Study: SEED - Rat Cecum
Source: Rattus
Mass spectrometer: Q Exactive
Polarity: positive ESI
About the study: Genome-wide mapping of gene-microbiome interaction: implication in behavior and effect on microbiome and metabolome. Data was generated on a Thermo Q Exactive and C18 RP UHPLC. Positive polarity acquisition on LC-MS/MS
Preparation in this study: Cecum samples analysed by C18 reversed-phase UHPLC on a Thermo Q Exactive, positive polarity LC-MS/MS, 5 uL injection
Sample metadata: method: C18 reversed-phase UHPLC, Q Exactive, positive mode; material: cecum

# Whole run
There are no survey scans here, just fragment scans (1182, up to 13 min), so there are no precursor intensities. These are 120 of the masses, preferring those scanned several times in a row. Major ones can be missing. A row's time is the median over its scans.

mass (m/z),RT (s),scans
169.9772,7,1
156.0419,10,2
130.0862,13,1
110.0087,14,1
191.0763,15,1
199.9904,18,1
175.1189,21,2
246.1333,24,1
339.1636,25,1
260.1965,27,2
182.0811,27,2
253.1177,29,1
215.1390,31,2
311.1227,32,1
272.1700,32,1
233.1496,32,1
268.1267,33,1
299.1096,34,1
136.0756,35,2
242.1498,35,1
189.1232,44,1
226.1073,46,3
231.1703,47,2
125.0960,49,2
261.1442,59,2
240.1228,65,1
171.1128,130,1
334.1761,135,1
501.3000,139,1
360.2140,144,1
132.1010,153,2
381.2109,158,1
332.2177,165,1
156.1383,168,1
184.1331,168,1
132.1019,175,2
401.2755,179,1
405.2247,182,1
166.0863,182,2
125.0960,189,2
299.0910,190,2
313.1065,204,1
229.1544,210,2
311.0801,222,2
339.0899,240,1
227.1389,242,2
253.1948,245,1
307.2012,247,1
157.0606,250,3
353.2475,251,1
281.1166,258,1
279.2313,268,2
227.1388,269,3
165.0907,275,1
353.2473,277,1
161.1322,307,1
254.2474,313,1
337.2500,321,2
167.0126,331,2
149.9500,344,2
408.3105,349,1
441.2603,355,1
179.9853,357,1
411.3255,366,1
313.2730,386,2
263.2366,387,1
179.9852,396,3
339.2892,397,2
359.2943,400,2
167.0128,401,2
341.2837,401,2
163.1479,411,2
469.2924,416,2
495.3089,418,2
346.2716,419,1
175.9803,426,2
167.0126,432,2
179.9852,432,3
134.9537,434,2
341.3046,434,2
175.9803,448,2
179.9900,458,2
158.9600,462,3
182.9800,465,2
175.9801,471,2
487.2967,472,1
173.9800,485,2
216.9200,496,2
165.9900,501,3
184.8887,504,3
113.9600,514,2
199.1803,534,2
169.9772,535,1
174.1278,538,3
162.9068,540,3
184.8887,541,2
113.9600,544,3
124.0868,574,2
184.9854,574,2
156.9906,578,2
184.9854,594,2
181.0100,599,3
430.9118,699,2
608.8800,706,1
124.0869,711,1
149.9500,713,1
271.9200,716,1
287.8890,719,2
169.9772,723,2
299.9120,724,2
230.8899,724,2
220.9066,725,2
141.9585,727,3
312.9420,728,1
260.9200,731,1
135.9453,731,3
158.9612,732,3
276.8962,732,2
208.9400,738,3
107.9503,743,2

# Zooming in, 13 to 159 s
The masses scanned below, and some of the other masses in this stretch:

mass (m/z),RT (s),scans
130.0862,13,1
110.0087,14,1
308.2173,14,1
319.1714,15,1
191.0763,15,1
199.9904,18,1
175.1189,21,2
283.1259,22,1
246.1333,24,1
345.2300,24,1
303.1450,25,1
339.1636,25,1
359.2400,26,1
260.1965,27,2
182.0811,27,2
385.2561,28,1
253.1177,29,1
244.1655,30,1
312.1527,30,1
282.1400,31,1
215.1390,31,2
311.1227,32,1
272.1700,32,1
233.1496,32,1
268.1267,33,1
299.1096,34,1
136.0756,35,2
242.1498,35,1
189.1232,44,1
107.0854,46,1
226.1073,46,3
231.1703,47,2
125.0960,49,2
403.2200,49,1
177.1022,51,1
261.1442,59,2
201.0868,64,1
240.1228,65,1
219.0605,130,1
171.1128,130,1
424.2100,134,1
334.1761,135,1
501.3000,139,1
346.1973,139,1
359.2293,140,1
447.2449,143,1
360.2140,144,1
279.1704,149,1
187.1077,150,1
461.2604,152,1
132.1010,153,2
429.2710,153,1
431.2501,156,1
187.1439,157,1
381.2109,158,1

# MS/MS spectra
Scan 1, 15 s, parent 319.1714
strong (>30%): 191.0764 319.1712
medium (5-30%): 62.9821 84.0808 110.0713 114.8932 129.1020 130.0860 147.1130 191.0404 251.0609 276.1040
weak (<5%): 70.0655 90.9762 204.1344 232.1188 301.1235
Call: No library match. No confident formula. Small ions: 110.0713 C5H8N3+, 84.0808 C5H10N+, 70.0655 C4H8N+. Possible markers: 110.0713 (histidine immonium), 84.0808 (lysine or pipecolate immonium).

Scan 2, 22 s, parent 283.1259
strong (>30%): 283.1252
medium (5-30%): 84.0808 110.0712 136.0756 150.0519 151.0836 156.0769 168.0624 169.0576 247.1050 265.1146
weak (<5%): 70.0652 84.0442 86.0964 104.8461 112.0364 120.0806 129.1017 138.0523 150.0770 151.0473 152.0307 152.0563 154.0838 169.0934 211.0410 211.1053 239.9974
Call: Ion formula C11H20N2NaO5+; adduct and structure open. This ion alone may not settle the call. (p = 0.91).
Peaks:
- 70.0652 C4H8N+
- 84.0442 C4H6NO+
- 84.0808 C5H10N+
- 86.0964 C5H12N+
- 112.0364 C3H7NNaO2+
- 120.0806 C8H10N+
- 129.1017 C6H13N2O+
- 136.0756 C8H10NO+
- 138.0523 C5H9NNaO2+
- 150.0519 C6H9NNaO2+
- 150.0770 C5H12NO4+
- 151.0473 C5H8N2NaO2+
- 151.0836 C6H12N2NaO+
- 154.0838 C6H13NNaO2+
- 168.0624 C6H11NNaO3+
- 169.0576 C5H10N2NaO3+
- 211.1053 C8H16N2NaO3+ (C3H4O2 lost)
- 283.1252 precursor

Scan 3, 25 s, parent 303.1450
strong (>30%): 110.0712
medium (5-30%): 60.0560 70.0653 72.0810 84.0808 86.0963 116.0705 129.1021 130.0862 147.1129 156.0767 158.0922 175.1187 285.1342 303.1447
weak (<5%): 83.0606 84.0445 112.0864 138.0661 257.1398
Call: C15H19N4O3+; most likely C15H18N4O3 as [M+H]+. No structure assigned. (p = 0.91). Likely class: Carboxylic acids and derivatives.
Possible structures for C15H18N4O3 [M+H]+ (probability):
- 17% Histidinyl-Phenylalanine, NC(Cc1cnc[nH]1)C(=O)NC(Cc1ccccc1)C(=O)O
- 6% Phe-his, NC(Cc1ccccc1)C(=O)NC(Cc1cnc[nH]1)C(=O)O
- 77% something else
Peaks:
- 70.0653 C4H8N+
- 72.0810 C4H10N+
- 83.0606 C4H7N2+
- 84.0808 C5H10N+
- 86.0963 C5H12N+
- 110.0712 C5H8N3+
- 116.0705 C5H10NO2+
- 129.1021 C6H13N2O+
- 130.0862 C6H12NO2+
- 156.0767 C6H10N3O2+
- 158.0922 C6H12N3O2+
- 285.1342 C15H17N4O2+ (H2O lost)
- 303.1447 precursor

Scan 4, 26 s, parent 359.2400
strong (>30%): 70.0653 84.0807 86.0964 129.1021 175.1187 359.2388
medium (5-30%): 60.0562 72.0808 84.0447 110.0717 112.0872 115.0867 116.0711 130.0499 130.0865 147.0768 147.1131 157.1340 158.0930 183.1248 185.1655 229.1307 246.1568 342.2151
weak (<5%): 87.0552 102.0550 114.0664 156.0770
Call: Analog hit: leucylisoleucylarginine | CCC(C)C(NC(=O)C(N)CC(C)C)C(=O)NC(CCCN=C(N)N)C(=O)O | [M+H]+ | delta -42.0470 | -C3H6. Formula C15H30N6O4, [M+H]+. Treat the relationship as a lead only.
Peaks:
- 70.0653 C4H8N+
- 72.0808 C4H10N+
- 84.0447 C4H6NO+
- 84.0807 C5H10N+
- 86.0964 C5H12N+
- 87.0552 C3H7N2O+
- 102.0550 C4H8NO2+
- 110.0717 C5H8N3+
- 112.0872 C5H10N3+
- 114.0664 C4H8N3O+
- 115.0867 C5H11N2O+
- 116.0711 C5H10NO2+
- 129.1021 C6H13N2O+
- 130.0499 C5H8NO3+
- 130.0865 C6H12NO2+
- 147.1131 C6H15N2O2+
- 156.0770 C6H10N3O2+
- 157.1340 C8H17N2O+
- 158.0930 C6H12N3O2+
- 175.1187 C6H15N4O2+
- 246.1568 C9H20N5O3+
- 359.2388 precursor

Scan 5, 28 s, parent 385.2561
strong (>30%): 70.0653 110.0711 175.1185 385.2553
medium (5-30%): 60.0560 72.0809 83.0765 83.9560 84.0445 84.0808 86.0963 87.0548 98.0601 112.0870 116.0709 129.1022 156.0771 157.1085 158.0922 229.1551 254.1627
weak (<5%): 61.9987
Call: C17H32N6O4, [M+H]+: CCC(C)C(N)C(=O)N1CCCC1C(=O)NC(CCCN=C(N)N)C(=O)O or an isomer (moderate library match).
Peaks:
- 70.0653 C4H8N+
- 72.0809 C4H10N+
- 84.0445 C4H6NO+
- 84.0808 C5H10N+
- 86.0963 C5H12N+
- 98.0601 C5H8NO+
- 110.0711 C5H8N3+
- 112.0870 C5H10N3+
- 116.0709 C5H10NO2+
- 157.1085 C6H13N4O+
- 158.0922 C6H12N3O2+
- 175.1185 C6H15N4O2+
- 229.1551 C11H21N2O3+
- 385.2553 precursor

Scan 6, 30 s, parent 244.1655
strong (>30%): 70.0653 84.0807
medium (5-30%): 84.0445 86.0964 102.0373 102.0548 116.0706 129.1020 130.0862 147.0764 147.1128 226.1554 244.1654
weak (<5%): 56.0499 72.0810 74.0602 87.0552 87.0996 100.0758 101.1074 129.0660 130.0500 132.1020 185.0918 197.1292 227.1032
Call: C11H22N3O3+; most likely C11H21N3O3 as [M+H]+. No structure assigned. (p = 0.94). Likely class: Carboxylic acids and derivatives.
Possible structures for C11H21N3O3 [M+H]+ (probability):
- 16% Lysylproline, NCCCCC(N)C(=O)N1CCCC1C(=O)O
- 14% prolyllysine, NCCCCC(NC(=O)C1CCCN1)C(=O)O
- 70% something else
Peaks:
- 70.0653 C4H8N+
- 72.0810 C4H10N+
- 84.0445 C4H6NO+
- 84.0807 C5H10N+
- 86.0964 C5H12N+
- 101.1074 C5H13N2+
- 102.0548 C4H8NO2+
- 116.0706 C5H10NO2+
- 129.1020 C6H13N2O+
- 130.0862 C6H12NO2+
- 147.0764 C5H11N2O3+ (C6H11N lost)
- 147.1128 C6H15N2O2+ (C5H7NO lost)
- 197.1292 C10H17N2O2+ (CH5NO lost)
- 226.1554 C11H20N3O2+ (H2O lost)
- 244.1654 precursor

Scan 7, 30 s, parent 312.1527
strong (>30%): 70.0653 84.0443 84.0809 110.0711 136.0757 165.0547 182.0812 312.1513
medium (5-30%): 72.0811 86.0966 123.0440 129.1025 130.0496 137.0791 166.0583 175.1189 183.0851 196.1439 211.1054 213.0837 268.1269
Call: Ion formula C12H23N3NaO5+; adduct and structure open. This ion alone may not settle the call. (p = 0.97).
Peaks:
- 70.0653 C4H8N+
- 72.0811 C4H10N+
- 84.0443 C4H6NO+
- 84.0809 C5H10N+
- 86.0966 C5H12N+
- 110.0711 C5H8N3+
- 123.0440 C7H7O2+
- 129.1025 C6H13N2O+
- 130.0496 C5H8NO3+
- 136.0757 C8H10NO+
- 165.0547 C9H9O3+
- 182.0812 C9H12NO3+
- 196.1439 C10H18N3O+
- 211.1054 C8H16N2NaO3+
- 213.0837 C7H14N2NaO4+ (C5H9NO lost)
- 268.1269 C10H19N3NaO4+ (C2H4O lost)
- 312.1513 precursor

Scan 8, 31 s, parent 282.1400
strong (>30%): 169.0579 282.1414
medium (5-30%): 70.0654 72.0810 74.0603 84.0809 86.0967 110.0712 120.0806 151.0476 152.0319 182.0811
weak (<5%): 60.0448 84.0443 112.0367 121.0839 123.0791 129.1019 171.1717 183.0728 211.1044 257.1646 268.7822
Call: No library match. No confident formula. Small ions: 110.0712 C5H8N3+, 74.0603 C3H8NO+, 72.0810 C4H10N+, 70.0654 C4H8N+, 60.0448 C2H6NO+. Possible markers: 110.0712 (histidine immonium), 70.0654 (proline immonium).

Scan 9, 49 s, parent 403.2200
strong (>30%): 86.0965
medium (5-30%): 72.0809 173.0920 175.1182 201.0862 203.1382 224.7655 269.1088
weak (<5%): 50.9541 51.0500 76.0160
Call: C17H31N4O7+; most likely C17H30N4O7 as [M+H]+. No structure assigned. (p = 0.97).
Peaks:
- 72.0809 C4H10N+
- 86.0965 C5H12N+
- 173.0920 C7H13N2O3+
- 175.1182 C6H15N4O2+
- 201.0862 C8H13N2O4+
- 203.1382 C9H19N2O3+
- 269.1088 C7H17N4O7+

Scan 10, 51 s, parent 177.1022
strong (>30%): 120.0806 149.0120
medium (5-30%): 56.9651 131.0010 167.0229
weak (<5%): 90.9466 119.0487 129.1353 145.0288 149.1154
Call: Ion formula probably C10H13N2O+. (p = 0.70).
Peaks:
- 120.0806 C8H10N+ (C2H3NO lost)

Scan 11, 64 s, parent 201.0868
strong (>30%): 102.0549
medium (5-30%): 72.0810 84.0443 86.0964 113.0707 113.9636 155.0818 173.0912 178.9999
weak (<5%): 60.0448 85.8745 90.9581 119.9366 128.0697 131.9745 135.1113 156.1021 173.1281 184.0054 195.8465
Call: Ion formula C8H13N2O4+; adduct and structure open. (p = 1.00). Likely class: Carboxylic acids and derivatives.
Peaks:
- 72.0810 C4H10N+
- 84.0443 C4H6NO+
- 86.0964 C5H12N+
- 102.0549 C4H8NO2+ (C4H5NO2 lost)
- 113.0707 C5H9N2O+ (C3H4O3 lost)
- 128.0697 C6H10NO2+ (C2H3NO2 lost)
- 155.0818 C7H11N2O2+ (CH2O2 lost)
- 173.0912 C7H13N2O3+ (CO lost)

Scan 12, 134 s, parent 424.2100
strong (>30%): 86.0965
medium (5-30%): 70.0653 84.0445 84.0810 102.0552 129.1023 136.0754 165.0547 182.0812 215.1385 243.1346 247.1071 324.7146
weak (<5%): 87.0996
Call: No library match. No confident formula. Small ions: 136.0754 C8H10NO+, 129.1023 C6H13N2O+, 102.0552 C4H8NO2+, 86.0965 C5H12N+, 84.0810 C5H10N+, 84.0445 C4H6NO+, 70.0653 C4H8N+. Possible markers: 86.0965 (leucine or isoleucine immonium).

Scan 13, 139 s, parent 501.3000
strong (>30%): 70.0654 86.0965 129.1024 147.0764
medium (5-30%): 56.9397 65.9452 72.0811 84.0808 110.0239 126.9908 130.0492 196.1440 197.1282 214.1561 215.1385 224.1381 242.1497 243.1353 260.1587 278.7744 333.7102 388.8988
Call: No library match. No confident formula. Small ions: 147.0764 C5H11N2O3+, 130.0492 C5H8NO3+, 129.1024 C6H13N2O+, 110.0239 C5H4NO2+, 86.0965 C5H12N+, 84.0808 C5H10N+, 72.0811 C4H10N+, 70.0654 C4H8N+. Possible markers: 86.0965 (leucine or isoleucine immonium), 70.0654 (proline immonium).

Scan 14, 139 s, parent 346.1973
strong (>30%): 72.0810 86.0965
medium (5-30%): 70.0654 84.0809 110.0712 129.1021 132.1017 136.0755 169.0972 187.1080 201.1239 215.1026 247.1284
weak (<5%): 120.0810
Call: C15H28N3O6+; most likely C15H27N3O6 as [M+H]+. No structure assigned. (p = 0.98). Likely class: Polypeptides.
Possible structures for C15H27N3O6 [M+H]+ (probability):
- 9% Val-Asp-Ile, CCC(C)C(NC(=O)C(CC(=O)O)NC(=O)C(N)C(C)C)C(=O)O
- 7% Val-Asp-Leu, CC(C)CC(NC(=O)C(CC(=O)O)NC(=O)C(N)C(C)C)C(=O)O
- 84% something else
Peaks:
- 70.0654 C4H8N+
- 72.0810 C4H10N+
- 84.0809 C5H10N+
- 86.0965 C5H12N+
- 110.0712 C5H8N3+
- 120.0810 C8H10N+
- 129.1021 C6H13N2O+
- 132.1017 C6H14NO2+
- 136.0755 C8H10NO+
- 169.0972 C8H13N2O2+
- 187.1080 C8H15N2O3+
- 201.1239 C9H17N2O3+
- 215.1026 C9H15N2O4+
- 247.1284 C10H19N2O5+ (C5H9NO lost)

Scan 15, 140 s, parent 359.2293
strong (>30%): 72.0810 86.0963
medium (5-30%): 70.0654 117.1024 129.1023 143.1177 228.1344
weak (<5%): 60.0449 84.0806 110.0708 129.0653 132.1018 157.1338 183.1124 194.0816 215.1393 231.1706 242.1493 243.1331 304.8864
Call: C16H31N4O5+; most likely C16H30N4O5 as [M+H]+. No structure assigned. (p = 0.98).
Peaks:
- 70.0654 C4H8N+
- 72.0810 C4H10N+
- 84.0806 C5H10N+
- 86.0963 C5H12N+
- 117.1024 C5H13N2O+
- 129.1023 C6H13N2O+
- 132.1018 C6H14NO2+
- 143.1177 C7H15N2O+
- 183.1124 C9H15N2O2+
- 228.1344 C10H18N3O3+

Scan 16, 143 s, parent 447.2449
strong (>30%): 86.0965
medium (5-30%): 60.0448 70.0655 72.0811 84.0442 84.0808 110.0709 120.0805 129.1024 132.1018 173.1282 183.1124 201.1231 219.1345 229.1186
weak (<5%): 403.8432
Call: C19H35N4O8+; most likely C19H34N4O8 as [M+H]+. No structure assigned. (p = 0.93). Likely class: Polypeptides.
Possible structures for C19H34N4O8 [M+H]+ (probability):
- 8% CCC(C)C(NC(=O)C(CO)NC(=O)C(CC(=O)O)NC(=O)C(N)CC(C)C)C(=O)O (in silico)
- 4% CC(C)CC(N)C(=O)NC(CC(=O)O)C(=O)NC(CO)C(=O)NC(CC(C)C)C(=O)O (in silico)
- 88% something else
Peaks:
- 60.0448 C2H6NO+
- 70.0655 C4H8N+
- 72.0811 C4H10N+
- 84.0442 C4H6NO+
- 84.0808 C5H10N+
- 86.0965 C5H12N+
- 110.0709 C5H8N3+
- 120.0805 C8H10N+
- 129.1024 C6H13N2O+
- 132.1018 C6H14NO2+
- 173.1282 C8H17N2O2+
- 183.1124 C9H15N2O2+
- 201.1231 C9H17N2O3+
- 219.1345 C9H19N2O4+
- 229.1186 C10H17N2O4+

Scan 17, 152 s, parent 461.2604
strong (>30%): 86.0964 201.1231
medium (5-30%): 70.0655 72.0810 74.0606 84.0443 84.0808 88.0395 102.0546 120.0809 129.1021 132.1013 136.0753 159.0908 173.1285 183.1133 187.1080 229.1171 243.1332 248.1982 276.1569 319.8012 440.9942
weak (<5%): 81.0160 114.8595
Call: C20H37N4O8+; most likely C20H36N4O8 as [M+H]+. No structure assigned. (p = 0.92).
Peaks:
- 70.0655 C4H8N+
- 72.0810 C4H10N+
- 74.0606 C3H8NO+
- 84.0443 C4H6NO+
- 84.0808 C5H10N+
- 86.0964 C5H12N+
- 88.0395 C3H6NO2+
- 102.0546 C4H8NO2+
- 120.0809 C8H10N+
- 129.1021 C6H13N2O+
- 132.1013 C6H14NO2+
- 136.0753 C8H10NO+
- 159.0908 C10H11N2+
- 173.1285 C8H17N2O2+
- 183.1133 C9H15N2O2+
- 187.1080 C8H15N2O3+
- 201.1231 C9H17N2O3+
- 243.1332 C11H19N2O4+

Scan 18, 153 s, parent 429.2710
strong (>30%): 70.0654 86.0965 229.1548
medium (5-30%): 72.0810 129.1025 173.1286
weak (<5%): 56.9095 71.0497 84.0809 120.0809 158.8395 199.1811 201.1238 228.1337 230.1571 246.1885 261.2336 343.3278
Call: C20H37N4O6+; most likely C20H36N4O6 as [M+H]+. No structure assigned. (p = 0.98).
Possible structures for C20H36N4O6 [M+H]+ (probability):
- 9% CCC(C)C(NC(=O)C1CCCN1C(=O)C(NC(=O)C(N)C(C)O)C(C)C)C(=O)O (in silico)
- 3% CC(C)CC(NC(=O)C1CCCN1C(=O)C(NC(=O)C(N)C(C)O)C(C)C)C(=O)O (in silico)
- 88% something else
Peaks:
- 70.0654 C4H8N+
- 72.0810 C4H10N+
- 84.0809 C5H10N+
- 86.0965 C5H12N+
- 129.1025 C6H13N2O+
- 173.1286 C8H17N2O2+
- 201.1238 C9H17N2O3+
- 229.1548 C11H21N2O3+

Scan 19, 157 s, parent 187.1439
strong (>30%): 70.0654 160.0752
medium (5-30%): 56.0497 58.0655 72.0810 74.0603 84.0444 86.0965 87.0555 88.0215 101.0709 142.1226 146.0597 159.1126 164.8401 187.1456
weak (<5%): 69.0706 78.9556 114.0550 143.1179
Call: Ion formula C9H19N2O2+; adduct and structure open. (p = 0.99).
Peaks:
- 56.0497 C3H6N+
- 58.0655 C3H8N+
- 69.0706 C5H9+
- 70.0654 C4H8N+
- 72.0810 C4H10N+
- 74.0603 C3H8NO+
- 84.0444 C4H6NO+
- 86.0965 C5H12N+
- 87.0555 C3H7N2O+
- 101.0709 C4H9N2O+ (C5H10O lost)
- 114.0550 C5H8NO2+ (C4H11N lost)
- 142.1226 C8H16NO+ (CH3NO lost)
- 143.1179 C7H15N2O+ (C2H4O lost)
- 159.1126 C7H15N2O2+ (C2H4 lost)
- 187.1456 precursor

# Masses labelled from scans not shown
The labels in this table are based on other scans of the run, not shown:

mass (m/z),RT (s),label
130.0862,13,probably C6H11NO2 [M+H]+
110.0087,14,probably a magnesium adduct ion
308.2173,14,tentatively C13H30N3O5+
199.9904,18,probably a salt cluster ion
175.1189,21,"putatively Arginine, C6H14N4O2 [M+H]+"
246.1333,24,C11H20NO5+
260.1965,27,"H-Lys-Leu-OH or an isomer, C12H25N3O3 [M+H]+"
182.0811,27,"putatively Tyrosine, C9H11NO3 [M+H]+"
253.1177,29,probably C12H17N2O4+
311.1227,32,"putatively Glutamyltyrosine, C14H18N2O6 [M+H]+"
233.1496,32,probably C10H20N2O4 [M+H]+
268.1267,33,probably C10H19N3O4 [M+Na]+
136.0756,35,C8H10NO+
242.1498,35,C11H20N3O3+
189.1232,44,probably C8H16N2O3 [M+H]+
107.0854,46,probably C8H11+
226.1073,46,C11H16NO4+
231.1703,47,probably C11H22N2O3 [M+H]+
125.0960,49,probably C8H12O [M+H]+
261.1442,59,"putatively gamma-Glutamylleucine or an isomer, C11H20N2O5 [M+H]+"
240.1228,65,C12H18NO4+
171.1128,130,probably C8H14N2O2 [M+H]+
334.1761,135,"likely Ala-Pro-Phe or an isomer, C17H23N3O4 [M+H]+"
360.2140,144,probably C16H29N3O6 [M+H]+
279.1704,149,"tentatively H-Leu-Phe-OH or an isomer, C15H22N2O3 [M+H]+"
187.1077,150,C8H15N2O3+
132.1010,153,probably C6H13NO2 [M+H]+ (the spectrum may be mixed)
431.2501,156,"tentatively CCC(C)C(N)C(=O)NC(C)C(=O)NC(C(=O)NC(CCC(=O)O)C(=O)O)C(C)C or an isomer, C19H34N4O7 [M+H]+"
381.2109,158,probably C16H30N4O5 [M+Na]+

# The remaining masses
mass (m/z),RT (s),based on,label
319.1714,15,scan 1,not assigned
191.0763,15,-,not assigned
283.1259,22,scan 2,probably C11H20N2NaO5+
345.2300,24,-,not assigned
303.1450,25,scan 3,probably C15H18N4O3 [M+H]+
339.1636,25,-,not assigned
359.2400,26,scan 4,probably C15H30N6O4 [M+H]+
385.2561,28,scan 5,"tentatively CCC(C)C(N)C(=O)N1CCCC1C(=O)NC(CCCN=C(N)N)C(=O)O or an isomer, C17H32N6O4 [M+H]+"
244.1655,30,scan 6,probably C11H21N3O3 [M+H]+
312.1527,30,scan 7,probably C12H23N3NaO5+
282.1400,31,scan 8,not assigned
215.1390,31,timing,probably [M+H-H2O]+ of the molecule that gives 233.1496 (C10H20N2O4)
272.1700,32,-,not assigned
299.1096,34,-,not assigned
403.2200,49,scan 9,probably C17H30N4O7 [M+H]+
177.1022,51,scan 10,tentatively C10H13N2O+
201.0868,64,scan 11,C8H13N2O4+
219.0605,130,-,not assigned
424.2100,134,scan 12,not assigned
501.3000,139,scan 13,not assigned
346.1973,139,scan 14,probably C15H27N3O6 [M+H]+
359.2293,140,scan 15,probably C16H30N4O5 [M+H]+
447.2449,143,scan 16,probably C19H34N4O8 [M+H]+
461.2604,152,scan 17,probably C20H36N4O8 [M+H]+
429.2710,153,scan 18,probably C20H36N4O6 [M+H]+
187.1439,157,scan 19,C9H19N2O2+

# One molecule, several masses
- At 32 s, 2 masses probably come from one molecule, C10H20N2O4: 233.1496 [M+H]+ and 215.1390 [M+H-H2O]+.